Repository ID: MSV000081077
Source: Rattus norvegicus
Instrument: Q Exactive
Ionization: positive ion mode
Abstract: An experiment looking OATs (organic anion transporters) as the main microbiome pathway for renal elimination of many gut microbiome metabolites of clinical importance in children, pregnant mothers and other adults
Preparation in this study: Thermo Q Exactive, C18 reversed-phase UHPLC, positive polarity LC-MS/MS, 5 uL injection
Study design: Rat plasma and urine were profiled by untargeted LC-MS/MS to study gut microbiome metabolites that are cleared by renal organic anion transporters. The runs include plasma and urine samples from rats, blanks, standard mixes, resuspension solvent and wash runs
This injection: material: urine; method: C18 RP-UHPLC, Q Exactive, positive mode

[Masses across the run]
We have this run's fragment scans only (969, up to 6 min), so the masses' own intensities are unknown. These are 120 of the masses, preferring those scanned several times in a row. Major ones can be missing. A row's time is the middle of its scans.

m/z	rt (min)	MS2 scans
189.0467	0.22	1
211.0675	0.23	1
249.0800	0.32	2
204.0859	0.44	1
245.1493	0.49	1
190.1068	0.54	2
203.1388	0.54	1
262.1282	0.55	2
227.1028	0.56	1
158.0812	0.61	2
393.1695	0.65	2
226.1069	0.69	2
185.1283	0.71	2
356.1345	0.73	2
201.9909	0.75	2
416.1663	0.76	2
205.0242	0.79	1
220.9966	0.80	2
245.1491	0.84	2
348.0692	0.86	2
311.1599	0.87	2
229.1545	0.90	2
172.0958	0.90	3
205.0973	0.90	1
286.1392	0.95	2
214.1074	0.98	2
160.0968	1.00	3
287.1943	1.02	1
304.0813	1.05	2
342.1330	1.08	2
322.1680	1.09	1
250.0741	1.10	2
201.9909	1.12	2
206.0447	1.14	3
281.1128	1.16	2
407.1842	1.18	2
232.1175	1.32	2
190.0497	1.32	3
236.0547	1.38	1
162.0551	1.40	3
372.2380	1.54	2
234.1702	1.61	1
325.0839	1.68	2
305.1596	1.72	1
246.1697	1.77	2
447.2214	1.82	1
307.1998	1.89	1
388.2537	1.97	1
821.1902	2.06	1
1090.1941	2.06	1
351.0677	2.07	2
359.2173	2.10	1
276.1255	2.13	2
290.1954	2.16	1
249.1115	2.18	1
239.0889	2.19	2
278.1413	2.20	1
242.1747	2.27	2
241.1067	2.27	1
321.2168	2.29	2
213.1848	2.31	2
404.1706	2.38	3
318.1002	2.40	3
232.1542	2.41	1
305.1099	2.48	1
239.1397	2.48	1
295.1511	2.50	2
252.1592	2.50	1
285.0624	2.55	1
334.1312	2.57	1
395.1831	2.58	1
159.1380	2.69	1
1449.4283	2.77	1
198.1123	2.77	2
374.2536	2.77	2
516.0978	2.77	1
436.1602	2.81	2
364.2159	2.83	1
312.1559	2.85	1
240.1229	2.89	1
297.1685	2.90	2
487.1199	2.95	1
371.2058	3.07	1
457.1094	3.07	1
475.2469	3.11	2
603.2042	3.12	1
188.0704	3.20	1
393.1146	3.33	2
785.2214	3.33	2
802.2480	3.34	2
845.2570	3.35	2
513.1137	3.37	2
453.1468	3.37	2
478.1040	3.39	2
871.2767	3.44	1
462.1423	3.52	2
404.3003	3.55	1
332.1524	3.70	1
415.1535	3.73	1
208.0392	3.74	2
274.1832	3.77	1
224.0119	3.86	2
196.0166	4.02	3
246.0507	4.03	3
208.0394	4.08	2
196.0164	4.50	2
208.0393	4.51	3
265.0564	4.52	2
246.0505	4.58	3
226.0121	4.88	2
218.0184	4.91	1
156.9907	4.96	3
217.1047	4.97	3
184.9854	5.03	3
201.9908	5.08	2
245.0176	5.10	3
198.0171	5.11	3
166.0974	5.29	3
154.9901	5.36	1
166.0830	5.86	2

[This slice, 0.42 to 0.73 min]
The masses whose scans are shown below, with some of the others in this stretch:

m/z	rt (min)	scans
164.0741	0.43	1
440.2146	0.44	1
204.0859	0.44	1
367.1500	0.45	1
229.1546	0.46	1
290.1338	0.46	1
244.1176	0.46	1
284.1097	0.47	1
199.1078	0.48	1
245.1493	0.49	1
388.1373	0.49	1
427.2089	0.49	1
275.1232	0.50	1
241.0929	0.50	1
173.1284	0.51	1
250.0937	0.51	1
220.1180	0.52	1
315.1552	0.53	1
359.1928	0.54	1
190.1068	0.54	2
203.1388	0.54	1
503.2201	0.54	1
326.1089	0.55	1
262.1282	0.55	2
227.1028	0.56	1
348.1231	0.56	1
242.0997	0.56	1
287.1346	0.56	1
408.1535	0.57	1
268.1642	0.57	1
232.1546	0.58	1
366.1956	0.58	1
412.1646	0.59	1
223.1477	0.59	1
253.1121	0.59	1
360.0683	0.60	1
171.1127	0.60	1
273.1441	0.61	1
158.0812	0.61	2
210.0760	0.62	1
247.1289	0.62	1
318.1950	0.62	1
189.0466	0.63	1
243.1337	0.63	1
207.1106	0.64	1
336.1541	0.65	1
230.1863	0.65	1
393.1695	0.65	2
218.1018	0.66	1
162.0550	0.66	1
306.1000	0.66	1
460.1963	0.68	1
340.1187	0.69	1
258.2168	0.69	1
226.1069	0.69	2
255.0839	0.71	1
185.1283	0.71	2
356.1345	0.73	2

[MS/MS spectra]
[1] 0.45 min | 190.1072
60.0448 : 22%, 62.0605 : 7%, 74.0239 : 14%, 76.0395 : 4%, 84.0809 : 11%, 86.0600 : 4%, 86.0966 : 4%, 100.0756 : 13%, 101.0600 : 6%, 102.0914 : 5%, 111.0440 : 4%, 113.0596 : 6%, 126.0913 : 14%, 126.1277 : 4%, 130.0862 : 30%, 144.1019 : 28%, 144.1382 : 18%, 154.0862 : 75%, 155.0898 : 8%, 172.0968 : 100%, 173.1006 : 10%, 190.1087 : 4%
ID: Ion formula C8H16NO4+; adduct and structure open. Confidence 1.00.
Peak assignments:
190.1087 C8H16NO4+ (precursor)
172.0968 C8H14NO3+ loss of H2O
154.0862 C8H12NO2+ loss of 2 H2O
144.1019 C7H14NO2+ loss of CH2O2
130.0862 C6H12NO2+ loss of C2H4O2
126.0913 C7H12NO+ loss of CH2O2 + H2O
113.0596 C6H9O2+ loss of C2H7NO2
111.0440 C6H7O2+
102.0914 C5H12NO+ loss of C3H4O3
101.0600 C5H9O2+ loss of C3H7NO2
100.0756 C5H10NO+ loss of C3H6O3
84.0809 C5H10N+ loss of C3H6O4
74.0239 C2H4NO2+ loss of C6H12O2
62.0605 C2H8NO+ loss of C6H8O3
60.0448 C2H6NO+ loss of C6H10O3

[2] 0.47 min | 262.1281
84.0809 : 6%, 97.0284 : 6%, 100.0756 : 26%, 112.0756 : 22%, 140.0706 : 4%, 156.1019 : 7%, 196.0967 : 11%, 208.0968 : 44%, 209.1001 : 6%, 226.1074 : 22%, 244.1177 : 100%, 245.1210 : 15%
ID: Likely formula C11H19NO6 ([M+H]+, ion C11H20NO6+). Confidence 0.97.
Peak assignments:
244.1177 C11H18NO5+ loss of H2O
226.1074 C11H16NO4+ loss of 2 H2O
208.0968 C11H14NO3+ loss of 3 H2O
196.0967 C10H14NO3+
156.1019 C8H14NO2+ loss of C3H6O4
112.0756 C6H10NO+ loss of C5H10O5
100.0756 C5H10NO+ loss of C6H10O5
97.0284 C5H5O2+ loss of C6H15NO4
84.0809 C5H10N+ loss of C6H10O6
Ranked candidates for C11H19NO6 [M+H]+:
12% O=C1CCCCN1CC1(O)OC(CO)C(O)C1O (in silico)
7% CC1CCC(=O)N1CC1(O)OCC(O)C(O)C1O
5% O=C1CCCCN1CC1(O)OCC(O)C(O)C1O (in silico)
5% O=C1CCCCN1C1OC(CO)C(O)C(O)C1O
71% none of these

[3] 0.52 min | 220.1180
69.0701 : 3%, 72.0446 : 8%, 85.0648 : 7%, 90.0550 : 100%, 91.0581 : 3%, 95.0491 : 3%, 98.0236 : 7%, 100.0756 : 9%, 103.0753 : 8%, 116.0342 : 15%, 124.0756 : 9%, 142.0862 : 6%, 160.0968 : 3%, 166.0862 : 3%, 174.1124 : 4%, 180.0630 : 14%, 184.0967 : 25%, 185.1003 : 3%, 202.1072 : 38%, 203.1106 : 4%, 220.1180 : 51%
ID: C9H17NO5, seen as [M+H]+. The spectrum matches pantothenic acid, C(=O)(NCCC(=O)O)C(O)C(C)(C)CO (MSI level 2).
Peak assignments:
220.1180 C9H18NO5+ (precursor)
202.1072 C9H16NO4+ loss of H2O
184.0967 C9H14NO3+ loss of 2 H2O
174.1124 C8H16NO3+ loss of CH2O2
166.0862 C9H12NO2+ loss of 3 H2O
160.0968 C7H14NO3+ loss of C2H4O2
142.0862 C7H12NO2+ loss of C2H6O3
124.0756 C7H10NO+
116.0342 C4H6NO3+ loss of C5H12O2
103.0753 C5H11O2+ loss of C4H7NO3
98.0236 C4H4NO2+
95.0491 C6H7O+
90.0550 C3H8NO2+ loss of C6H10O3
85.0648 C5H9O+ loss of C4H9NO4
72.0446 C3H6NO+ loss of C6H12O4
69.0701 C5H9+ loss of C4H9NO5

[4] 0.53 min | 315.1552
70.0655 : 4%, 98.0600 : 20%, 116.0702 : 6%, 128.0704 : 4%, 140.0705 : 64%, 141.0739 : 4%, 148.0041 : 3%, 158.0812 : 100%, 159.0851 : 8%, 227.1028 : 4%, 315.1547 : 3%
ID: Level 3: related to the [M+H-H2O]+ ion of 3-hydroxypentanoyl L-2-aminoadipic acid, CCC(O)CC(=O)NC(CCCC(=O)O)C(=O)O, with +C3H5NO (+71.0371 Da). Ion formula C14H23N2O6+. The scaffold is a hypothesis.
Peak assignments:
315.1547 C14H23N2O6+ (precursor)
227.1028 C10H15N2O4+ loss of C4H8O2
158.0812 C7H12NO3+ loss of C7H11NO3
140.0705 C7H10NO2+ loss of C7H13NO4
116.0702 C5H10NO2+ loss of C9H13NO4
98.0600 C5H8NO+
70.0655 C4H8N+

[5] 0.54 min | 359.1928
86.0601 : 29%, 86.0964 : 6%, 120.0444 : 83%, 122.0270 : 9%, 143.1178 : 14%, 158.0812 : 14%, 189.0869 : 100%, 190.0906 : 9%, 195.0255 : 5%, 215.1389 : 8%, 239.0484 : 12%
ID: By mass alone: 86.0964 C5H12N+, 86.0601 C4H8NO+.

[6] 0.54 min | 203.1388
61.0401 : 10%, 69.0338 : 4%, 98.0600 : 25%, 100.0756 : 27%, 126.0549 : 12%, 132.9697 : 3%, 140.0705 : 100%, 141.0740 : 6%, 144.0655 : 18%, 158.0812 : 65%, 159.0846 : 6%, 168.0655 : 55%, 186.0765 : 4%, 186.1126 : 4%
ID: Likely formula C9H15NO3 ([M+NH4]+, ion C9H19N2O3+). Confidence 0.75.
Peak assignments:
158.0812 C7H12NO3+ loss of C2H7N
144.0655 C6H10NO3+ loss of C3H9N
140.0705 C7H10NO2+
126.0549 C6H8NO2+
100.0756 C5H10NO+ loss of C4H9NO2
98.0600 C5H8NO+ loss of C4H11NO2

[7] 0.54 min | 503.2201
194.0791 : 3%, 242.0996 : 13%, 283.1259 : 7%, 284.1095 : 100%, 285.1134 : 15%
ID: Candidate ion formulas, none certain: C20H36N2NaO11+, score 0.18.

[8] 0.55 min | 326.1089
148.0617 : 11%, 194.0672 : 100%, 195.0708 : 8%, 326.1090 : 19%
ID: Likely formula C12H15N5O6 ([M+H]+, ion C12H16N5O6+). Confidence 0.89.
Peak assignments:
326.1090 C12H16N5O6+ (precursor)
194.0672 C7H8N5O2+ loss of C5H8O4
148.0617 C6H6N5+ loss of C6H10O6

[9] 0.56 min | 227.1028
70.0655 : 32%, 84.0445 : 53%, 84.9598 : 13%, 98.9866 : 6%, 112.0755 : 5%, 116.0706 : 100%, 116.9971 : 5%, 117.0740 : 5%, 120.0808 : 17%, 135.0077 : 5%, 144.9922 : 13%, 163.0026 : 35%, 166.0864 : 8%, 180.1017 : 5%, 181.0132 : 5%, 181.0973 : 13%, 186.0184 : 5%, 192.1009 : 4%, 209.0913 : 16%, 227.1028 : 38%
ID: [M+H]+ of C10H14N2O4; a weak lead is PyroGlu-Pro, O=C1CCC(C(=O)N2CCCC2C(=O)O)N1 or something close to it. Confidence 0.54.
Peak assignments:
227.1028 C10H15N2O4+ (precursor)
209.0913 C10H13N2O3+ loss of H2O
181.0973 C9H13N2O2+ loss of CH2O2
166.0864 C9H12NO2+ loss of CH3NO2
120.0808 C8H10N+ loss of C2H5NO4
116.0706 C5H10NO2+ loss of C5H5NO2
112.0755 C6H10NO+ loss of C4H5NO3
84.0445 C4H6NO+ loss of C6H9NO3
70.0655 C4H8N+ loss of C6H7NO4

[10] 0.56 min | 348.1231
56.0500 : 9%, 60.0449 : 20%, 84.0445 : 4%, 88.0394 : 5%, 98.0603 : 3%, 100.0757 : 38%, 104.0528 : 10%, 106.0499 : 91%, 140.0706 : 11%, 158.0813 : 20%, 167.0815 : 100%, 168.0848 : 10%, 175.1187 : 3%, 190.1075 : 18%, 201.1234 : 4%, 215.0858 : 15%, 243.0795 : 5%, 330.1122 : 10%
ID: Losses from the precursor: H2O to 330.1122. By mass alone: 158.0813 C7H12NO3+, 106.0499 C3H8NO3+, 60.0449 C2H6NO+, 56.0500 C3H6N+. Candidate ion formulas, none certain: C13H22N3O6S+, score 0.13.

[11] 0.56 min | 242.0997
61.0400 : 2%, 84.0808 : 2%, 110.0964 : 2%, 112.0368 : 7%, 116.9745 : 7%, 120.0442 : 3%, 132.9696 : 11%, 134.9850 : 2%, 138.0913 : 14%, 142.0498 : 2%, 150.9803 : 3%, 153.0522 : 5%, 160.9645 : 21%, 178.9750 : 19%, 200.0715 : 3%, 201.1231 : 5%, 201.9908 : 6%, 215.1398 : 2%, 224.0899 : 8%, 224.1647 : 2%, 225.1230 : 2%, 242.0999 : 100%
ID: Elutes with scan 3, and the two masses fit one molecule, C9H17NO5, as [M+H]+ there and [M+Na]+ here. The ion is then C9H17NNaO5+.

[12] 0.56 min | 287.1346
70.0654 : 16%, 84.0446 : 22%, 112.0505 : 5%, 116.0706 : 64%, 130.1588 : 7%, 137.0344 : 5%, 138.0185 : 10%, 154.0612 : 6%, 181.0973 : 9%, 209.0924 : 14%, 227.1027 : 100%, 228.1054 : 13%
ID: Likely formula C11H18N4O5 ([M+H]+, ion C11H19N4O5+). Confidence 0.82. Likely class: Carboxylic acids and derivatives.
Peak assignments:
227.1027 C10H15N2O4+ loss of CH4N2O
209.0924 C10H13N2O3+ loss of CH6N2O2
181.0973 C9H13N2O2+ loss of C2H6N2O3
154.0612 C6H8N3O2+ loss of C5H11NO3
138.0185 C6H4NO3+ loss of C5H15N3O2
137.0344 C6H5N2O2+ loss of C5H14N2O3
116.0706 C5H10NO2+ loss of C6H9N3O3
112.0505 C4H6N3O+ loss of C7H13NO4
84.0446 C4H6NO+
70.0654 C4H8N+

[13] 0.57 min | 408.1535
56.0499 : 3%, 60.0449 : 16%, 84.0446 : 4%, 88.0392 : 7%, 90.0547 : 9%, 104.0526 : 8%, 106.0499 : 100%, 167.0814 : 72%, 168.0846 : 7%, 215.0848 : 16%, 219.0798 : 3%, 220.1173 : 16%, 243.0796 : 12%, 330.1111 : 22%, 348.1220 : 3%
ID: By mass alone: 106.0499 C3H8NO3+, 90.0547 C3H8NO2+, 88.0392 C3H6NO2+, 60.0449 C2H6NO+.

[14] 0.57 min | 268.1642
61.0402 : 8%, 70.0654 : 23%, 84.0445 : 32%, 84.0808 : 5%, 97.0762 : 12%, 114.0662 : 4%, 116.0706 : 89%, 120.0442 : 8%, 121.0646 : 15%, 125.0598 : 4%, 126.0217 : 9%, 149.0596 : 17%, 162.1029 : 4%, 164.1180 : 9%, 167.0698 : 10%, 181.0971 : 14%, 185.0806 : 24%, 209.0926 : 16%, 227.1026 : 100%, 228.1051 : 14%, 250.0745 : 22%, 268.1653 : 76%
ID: By mass alone: 164.1180 C9H14N3+, 116.0706 C5H10NO2+, 97.0762 C5H9N2+, 84.0445 C4H6NO+, 70.0654 C4H8N+. Often a marker: 84.0445 (glutamate or glutamine fragment), 70.0654 (proline immonium); isomers are possible.

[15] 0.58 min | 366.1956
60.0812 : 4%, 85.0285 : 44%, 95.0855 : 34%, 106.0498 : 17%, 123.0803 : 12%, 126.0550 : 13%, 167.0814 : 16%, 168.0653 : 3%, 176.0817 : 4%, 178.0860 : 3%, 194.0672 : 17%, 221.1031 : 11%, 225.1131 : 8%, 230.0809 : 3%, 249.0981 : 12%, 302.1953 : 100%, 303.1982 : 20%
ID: By mass alone: 106.0498 C3H8NO3+, 95.0855 C7H11+, 85.0285 C4H5O2+. Often a marker: 85.0285 (the acylcarnitine marker); isomers are possible.

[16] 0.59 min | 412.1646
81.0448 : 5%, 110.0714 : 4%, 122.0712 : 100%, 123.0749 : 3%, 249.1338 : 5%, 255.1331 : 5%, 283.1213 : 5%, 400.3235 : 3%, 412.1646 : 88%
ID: Tentative composition C17H26N5O5S+. Confidence 0.55.
Peak assignments:
412.1646 C17H26N5O5S+ (precursor)
283.1213 C12H19N4O2S+ loss of C5H7NO3
255.1331 C12H19N2O4+ loss of C5H7N3OS
249.1338 C12H17N4O2+ loss of C5H9NO3S
122.0712 C6H8N3+
110.0714 C5H8N3+
81.0448 C4H5N2+
Ranked candidates for C17H25N5O5S [M+H]+:
14% CC(=O)NC(CSC(CCO)=C(C)N(C=O)Cc1cnc(C)nc1N)C(=O)O (in silico)
86% none of these

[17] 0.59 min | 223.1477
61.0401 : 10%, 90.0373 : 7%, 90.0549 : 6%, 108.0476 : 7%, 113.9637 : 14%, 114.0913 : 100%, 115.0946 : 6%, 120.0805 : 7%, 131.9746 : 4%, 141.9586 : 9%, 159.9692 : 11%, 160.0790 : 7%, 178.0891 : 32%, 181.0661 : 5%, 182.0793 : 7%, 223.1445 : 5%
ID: Losses from the precursor: C2H7N to 178.0891. By mass alone: 90.0549 C3H8NO2+. Candidate ion formulas, none certain: C9H23N2O2S+, score 0.18.

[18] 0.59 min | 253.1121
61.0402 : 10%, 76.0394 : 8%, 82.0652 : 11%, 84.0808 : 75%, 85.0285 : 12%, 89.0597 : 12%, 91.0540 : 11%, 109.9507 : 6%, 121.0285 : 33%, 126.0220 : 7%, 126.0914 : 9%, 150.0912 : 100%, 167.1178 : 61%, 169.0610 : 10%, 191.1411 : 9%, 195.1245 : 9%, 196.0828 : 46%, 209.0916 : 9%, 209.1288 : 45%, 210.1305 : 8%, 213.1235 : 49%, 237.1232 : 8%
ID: By mass alone: 89.0597 C4H9O2+, 84.0808 C5H10N+, 82.0652 C5H8N+. Often a marker: 84.0808 (lysine or pipecolate immonium); isomers are possible.

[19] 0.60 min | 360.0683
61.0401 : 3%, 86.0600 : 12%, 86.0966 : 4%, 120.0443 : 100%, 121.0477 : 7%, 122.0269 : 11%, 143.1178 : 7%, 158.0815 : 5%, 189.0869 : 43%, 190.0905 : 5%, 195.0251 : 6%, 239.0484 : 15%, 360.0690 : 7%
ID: By mass alone: 158.0815 C7H12NO3+, 86.0600 C4H8NO+. Candidate ion formulas, none certain: C13H18N3O5S2+, score 0.46.

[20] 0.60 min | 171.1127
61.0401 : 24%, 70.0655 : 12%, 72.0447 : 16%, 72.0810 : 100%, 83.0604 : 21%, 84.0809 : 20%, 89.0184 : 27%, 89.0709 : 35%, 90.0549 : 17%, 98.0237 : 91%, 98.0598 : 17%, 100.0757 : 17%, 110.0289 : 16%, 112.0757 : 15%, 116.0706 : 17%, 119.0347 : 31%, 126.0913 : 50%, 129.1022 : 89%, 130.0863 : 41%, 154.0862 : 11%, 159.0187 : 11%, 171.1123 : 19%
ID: Ion formula C8H15N2O2+; adduct and structure open. Confidence 1.00.
Peak assignments:
171.1123 C8H15N2O2+ (precursor)
154.0862 C8H12NO2+ loss of NH3
130.0863 C6H12NO2+ loss of C2H3N
129.1022 C6H13N2O+ loss of C2H2O
126.0913 C7H12NO+ loss of CH3NO
116.0706 C5H10NO2+ loss of C3H5N
112.0757 C6H10NO+ loss of C2H5NO
100.0757 C5H10NO+ loss of C3H5NO
98.0598 C5H8NO+ loss of C3H7NO
98.0237 C4H4NO2+ loss of C4H11N
90.0549 C3H8NO2+ loss of C5H7N
89.0709 C3H9N2O+ loss of C5H6O
84.0809 C5H10N+ loss of C3H5NO2
83.0604 C4H7N2+ loss of C4H8O2
72.0810 C4H10N+ loss of C4H5NO2
72.0447 C3H6NO+ loss of C5H9NO
70.0655 C4H8N+ loss of C4H7NO2

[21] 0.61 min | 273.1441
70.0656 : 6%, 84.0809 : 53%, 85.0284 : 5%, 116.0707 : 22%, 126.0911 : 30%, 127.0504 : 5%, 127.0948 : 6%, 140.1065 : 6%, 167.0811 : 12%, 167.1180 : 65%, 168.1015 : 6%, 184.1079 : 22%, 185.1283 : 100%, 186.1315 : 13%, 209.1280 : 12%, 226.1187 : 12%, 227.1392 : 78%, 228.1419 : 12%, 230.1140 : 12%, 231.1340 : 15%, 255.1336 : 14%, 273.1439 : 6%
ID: Ion formula C12H21N2O5+; adduct and structure open. Confidence 1.00. Likely class: Carboxylic acids and derivatives.
Peak assignments:
273.1439 C12H21N2O5+ (precursor)
255.1336 C12H19N2O4+ loss of H2O
231.1340 C10H19N2O4+ loss of C2H2O
227.1392 C11H19N2O3+ loss of CH2O2
209.1280 C11H17N2O2+ loss of CH2O2 + H2O
185.1283 C9H17N2O2+ loss of C3H4O3
168.1015 C9H14NO2+ loss of C3H7NO3
167.1180 C9H15N2O+ loss of C3H6O4
167.0811 C8H11N2O2+ loss of C4H10O3
140.1065 C8H14NO+ loss of C4H7NO4
127.0504 C5H7N2O2+ loss of C7H14O3
126.0911 C7H12NO+ loss of C5H9NO4
116.0707 C5H10NO2+ loss of C7H11NO3
85.0284 C4H5O2+ loss of C8H16N2O3
84.0809 C5H10N+ loss of C7H11NO5
70.0656 C4H8N+

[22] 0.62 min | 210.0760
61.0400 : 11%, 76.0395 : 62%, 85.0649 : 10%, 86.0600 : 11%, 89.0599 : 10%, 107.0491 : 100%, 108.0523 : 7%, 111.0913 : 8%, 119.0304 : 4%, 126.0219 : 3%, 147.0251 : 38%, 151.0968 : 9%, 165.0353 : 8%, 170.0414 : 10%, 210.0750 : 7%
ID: [M+H]+ of C10H11NO4, probably 4-Hydroxyphenylacetylglycine, O=C(O)CNC(=O)Cc1ccc(O)cc1. Confidence 0.80. Likely class: Carboxylic acids and derivatives.
Peak assignments:
210.0750 C10H12NO4+ (precursor)
107.0491 C7H7O+ hydroxybenzyl
89.0599 C4H9O2+ loss of C6H3NO2
86.0600 C4H8NO+ loss of C6H4O3
85.0649 C5H9O+ loss of C5H3NO3
76.0395 C2H6NO2+ loss of C8H6O2
Ranked candidates for C10H11NO4 [M+H]+:
80% 4-Hydroxyphenylacetylglycine, O=C(O)CNC(=O)Cc1ccc(O)cc1
20% none of these

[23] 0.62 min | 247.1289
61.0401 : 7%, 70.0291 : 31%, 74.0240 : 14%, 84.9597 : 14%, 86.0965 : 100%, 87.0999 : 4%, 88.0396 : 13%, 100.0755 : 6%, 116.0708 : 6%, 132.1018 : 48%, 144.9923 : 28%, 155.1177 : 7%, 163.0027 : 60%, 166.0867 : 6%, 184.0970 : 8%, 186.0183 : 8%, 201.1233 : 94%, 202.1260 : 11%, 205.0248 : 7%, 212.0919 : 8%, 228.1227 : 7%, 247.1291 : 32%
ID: Ion formula C10H19N2O5+; adduct and structure open. Confidence 1.00.
Peak assignments:
247.1291 C10H19N2O5+ (precursor)
212.0919 C10H14NO4+ loss of H2O + NH3
201.1233 C9H17N2O3+ loss of CH2O2
184.0970 C9H14NO3+ loss of CH5NO2
166.0867 C9H12NO2+
155.1177 C8H15N2O+ loss of C2H4O4
132.1018 C6H14NO2+ loss of C4H5NO3
116.0708 C5H10NO2+ loss of C5H9NO3
100.0755 C5H10NO+ loss of C5H9NO4
88.0396 C3H6NO2+ loss of C7H13NO3
86.0965 C5H12N+ loss of C5H7NO5
74.0240 C2H4NO2+ loss of C8H15NO3
70.0291 C3H4NO+ loss of C7H15NO4

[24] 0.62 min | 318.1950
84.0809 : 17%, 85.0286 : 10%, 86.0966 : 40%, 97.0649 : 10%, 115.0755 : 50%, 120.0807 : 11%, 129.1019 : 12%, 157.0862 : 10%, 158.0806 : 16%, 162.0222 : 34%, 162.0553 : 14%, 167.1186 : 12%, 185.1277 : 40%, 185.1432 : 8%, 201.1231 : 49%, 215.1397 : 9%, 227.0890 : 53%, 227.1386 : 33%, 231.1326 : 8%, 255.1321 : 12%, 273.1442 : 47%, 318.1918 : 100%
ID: By mass alone: 167.1186 C9H15N2O+, 120.0807 C8H10N+, 115.0755 C6H11O2+, 97.0649 C6H9O+, 86.0966 C5H12N+, 85.0286 C4H5O2+, 84.0809 C5H10N+. Often a marker: 120.0807 (phenylalanine immonium), 86.0966 (leucine or isoleucine immonium), 84.0809 (lysine or pipecolate immonium); isomers are possible.

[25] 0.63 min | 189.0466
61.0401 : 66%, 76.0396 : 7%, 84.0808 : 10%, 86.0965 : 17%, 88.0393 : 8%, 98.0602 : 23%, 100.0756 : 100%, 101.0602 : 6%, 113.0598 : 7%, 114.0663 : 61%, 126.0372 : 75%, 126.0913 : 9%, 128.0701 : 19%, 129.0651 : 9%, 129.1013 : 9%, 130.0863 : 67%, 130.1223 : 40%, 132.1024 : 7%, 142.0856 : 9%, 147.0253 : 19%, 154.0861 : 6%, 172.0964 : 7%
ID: By mass alone: 88.0393 C3H6NO2+, 76.0396 C2H6NO2+.

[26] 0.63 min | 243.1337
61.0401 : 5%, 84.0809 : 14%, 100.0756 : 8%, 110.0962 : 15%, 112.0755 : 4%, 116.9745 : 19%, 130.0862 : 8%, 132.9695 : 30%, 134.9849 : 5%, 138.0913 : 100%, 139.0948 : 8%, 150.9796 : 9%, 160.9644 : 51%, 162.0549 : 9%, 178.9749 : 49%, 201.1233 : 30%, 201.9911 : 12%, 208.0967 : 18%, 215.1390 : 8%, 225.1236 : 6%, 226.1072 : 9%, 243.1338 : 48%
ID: [M+H]+ of C11H18N2O4; best candidate, uncertain: Naepl, CC(=O)NC(CCCCNC=CC=O)C(=O)O. Confidence 0.51.
Peak assignments:
243.1338 C11H19N2O4+ (precursor)
226.1072 C11H16NO4+ loss of NH3
225.1236 C11H17N2O3+ loss of H2O
215.1390 C10H19N2O3+ loss of CO
208.0967 C11H14NO3+ loss of H2O + NH3
201.1233 C9H17N2O3+ loss of C2H2O
162.0549 C9H8NO2+
138.0913 C8H12NO+ loss of C3H7NO3
130.0862 C6H12NO2+ loss of C5H7NO2
112.0755 C6H10NO+ loss of C5H9NO3
110.0962 C7H12N+ loss of C4H7NO4
100.0756 C5H10NO+ loss of C6H9NO3
84.0809 C5H10N+ loss of C6H9NO4
Ranked candidates for C11H18N2O4 [M+H]+:
51% Naepl, CC(=O)NC(CCCCNC=CC=O)C(=O)O
49% none of these

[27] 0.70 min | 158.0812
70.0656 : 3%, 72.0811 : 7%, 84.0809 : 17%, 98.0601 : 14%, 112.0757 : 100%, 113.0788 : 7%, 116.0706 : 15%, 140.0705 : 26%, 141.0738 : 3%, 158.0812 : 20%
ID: Ion formula C7H12NO3+; adduct and structure open. Confidence 1.00.
Peak assignments:
158.0812 C7H12NO3+ (precursor)
140.0705 C7H10NO2+ loss of H2O
116.0706 C5H10NO2+ loss of C2H2O
112.0757 C6H10NO+ loss of CH2O2
98.0601 C5H8NO+ loss of C2H4O2
84.0809 C5H10N+ loss of C2H2O3
72.0811 C4H10N+ loss of C3H2O3

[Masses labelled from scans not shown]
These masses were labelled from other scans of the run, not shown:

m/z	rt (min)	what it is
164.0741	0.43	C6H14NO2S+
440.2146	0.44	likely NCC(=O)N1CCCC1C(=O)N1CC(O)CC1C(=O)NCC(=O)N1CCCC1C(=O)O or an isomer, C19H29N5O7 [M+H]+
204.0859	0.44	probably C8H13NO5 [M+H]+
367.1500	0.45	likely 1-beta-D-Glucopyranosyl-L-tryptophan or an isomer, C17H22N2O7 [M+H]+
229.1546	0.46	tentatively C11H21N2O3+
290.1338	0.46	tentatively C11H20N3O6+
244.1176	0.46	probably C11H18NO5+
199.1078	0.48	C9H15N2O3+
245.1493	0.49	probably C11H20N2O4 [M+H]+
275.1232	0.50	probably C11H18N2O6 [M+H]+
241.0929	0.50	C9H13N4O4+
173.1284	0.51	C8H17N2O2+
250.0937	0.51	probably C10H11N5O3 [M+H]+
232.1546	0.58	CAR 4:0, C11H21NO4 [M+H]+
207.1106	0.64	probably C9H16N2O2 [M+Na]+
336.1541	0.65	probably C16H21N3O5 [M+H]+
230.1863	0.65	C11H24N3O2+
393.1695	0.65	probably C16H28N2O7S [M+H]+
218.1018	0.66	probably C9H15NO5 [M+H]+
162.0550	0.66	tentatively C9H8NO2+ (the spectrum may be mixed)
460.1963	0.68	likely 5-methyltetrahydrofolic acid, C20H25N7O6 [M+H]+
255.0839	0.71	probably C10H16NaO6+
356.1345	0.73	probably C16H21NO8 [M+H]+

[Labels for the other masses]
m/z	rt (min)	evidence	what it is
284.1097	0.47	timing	probably [M+Na]+ of the molecule that gives 262.1282 (C11H19NO6)
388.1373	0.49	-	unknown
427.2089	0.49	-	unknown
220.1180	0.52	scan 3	putatively pantothenic acid, C9H17NO5 [M+H]+
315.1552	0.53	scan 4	C14H23N2O6+
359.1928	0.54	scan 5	unknown
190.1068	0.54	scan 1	C8H16NO4+
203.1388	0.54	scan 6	probably C9H15NO3 [M+NH4]+
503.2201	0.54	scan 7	unknown
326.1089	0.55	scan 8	probably C12H15N5O6 [M+H]+
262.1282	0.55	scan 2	probably C11H19NO6 [M+H]+
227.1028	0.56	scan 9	tentatively PyroGlu-Pro or an isomer, C10H14N2O4 [M+H]+
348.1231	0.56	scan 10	unknown
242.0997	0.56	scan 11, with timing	probably [M+Na]+ of the molecule that gives 220.1180 (putatively pantothenic acid)
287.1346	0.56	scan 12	probably C11H18N4O5 [M+H]+
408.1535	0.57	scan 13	unknown
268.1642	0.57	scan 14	unknown
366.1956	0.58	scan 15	unknown
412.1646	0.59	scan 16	tentatively C17H26N5O5S+
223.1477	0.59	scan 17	unknown
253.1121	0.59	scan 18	unknown
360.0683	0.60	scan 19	unknown
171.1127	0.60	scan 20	C8H15N2O2+
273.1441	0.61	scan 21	C12H21N2O5+
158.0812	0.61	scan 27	C7H12NO3+
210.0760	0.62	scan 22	likely 4-Hydroxyphenylacetylglycine, C10H11NO4 [M+H]+
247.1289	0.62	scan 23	C10H19N2O5+
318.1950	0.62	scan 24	unknown
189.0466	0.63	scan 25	unknown
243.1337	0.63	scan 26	tentatively Naepl, C11H18N2O4 [M+H]+
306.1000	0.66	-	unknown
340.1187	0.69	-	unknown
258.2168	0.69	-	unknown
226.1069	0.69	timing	probably [M+H-NH3]+ of the molecule that gives 243.1337 (tentatively Naepl)
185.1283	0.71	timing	probably [M+H]+ of the molecule that gives 207.1106 (C9H16N2O2)

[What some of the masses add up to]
- At 0.52 min, 2 masses probably come from one molecule, putatively pantothenic acid (C9H17NO5): 220.1180 [M+H]+ and 242.0997 [M+Na]+.
- At 0.55 min, 2 masses probably come from one molecule, C11H19NO6: 262.1282 [M+H]+ and 284.1097 [M+Na]+.
- At 0.63 min, 2 masses probably come from one molecule, tentatively Naepl (C11H18N2O4): 243.1337 [M+H]+ and 226.1069 [M+H-NH3]+.
- At 0.64 min, 2 masses probably come from one molecule, C9H16N2O2: 207.1106 [M+Na]+ and 185.1283 [M+H]+.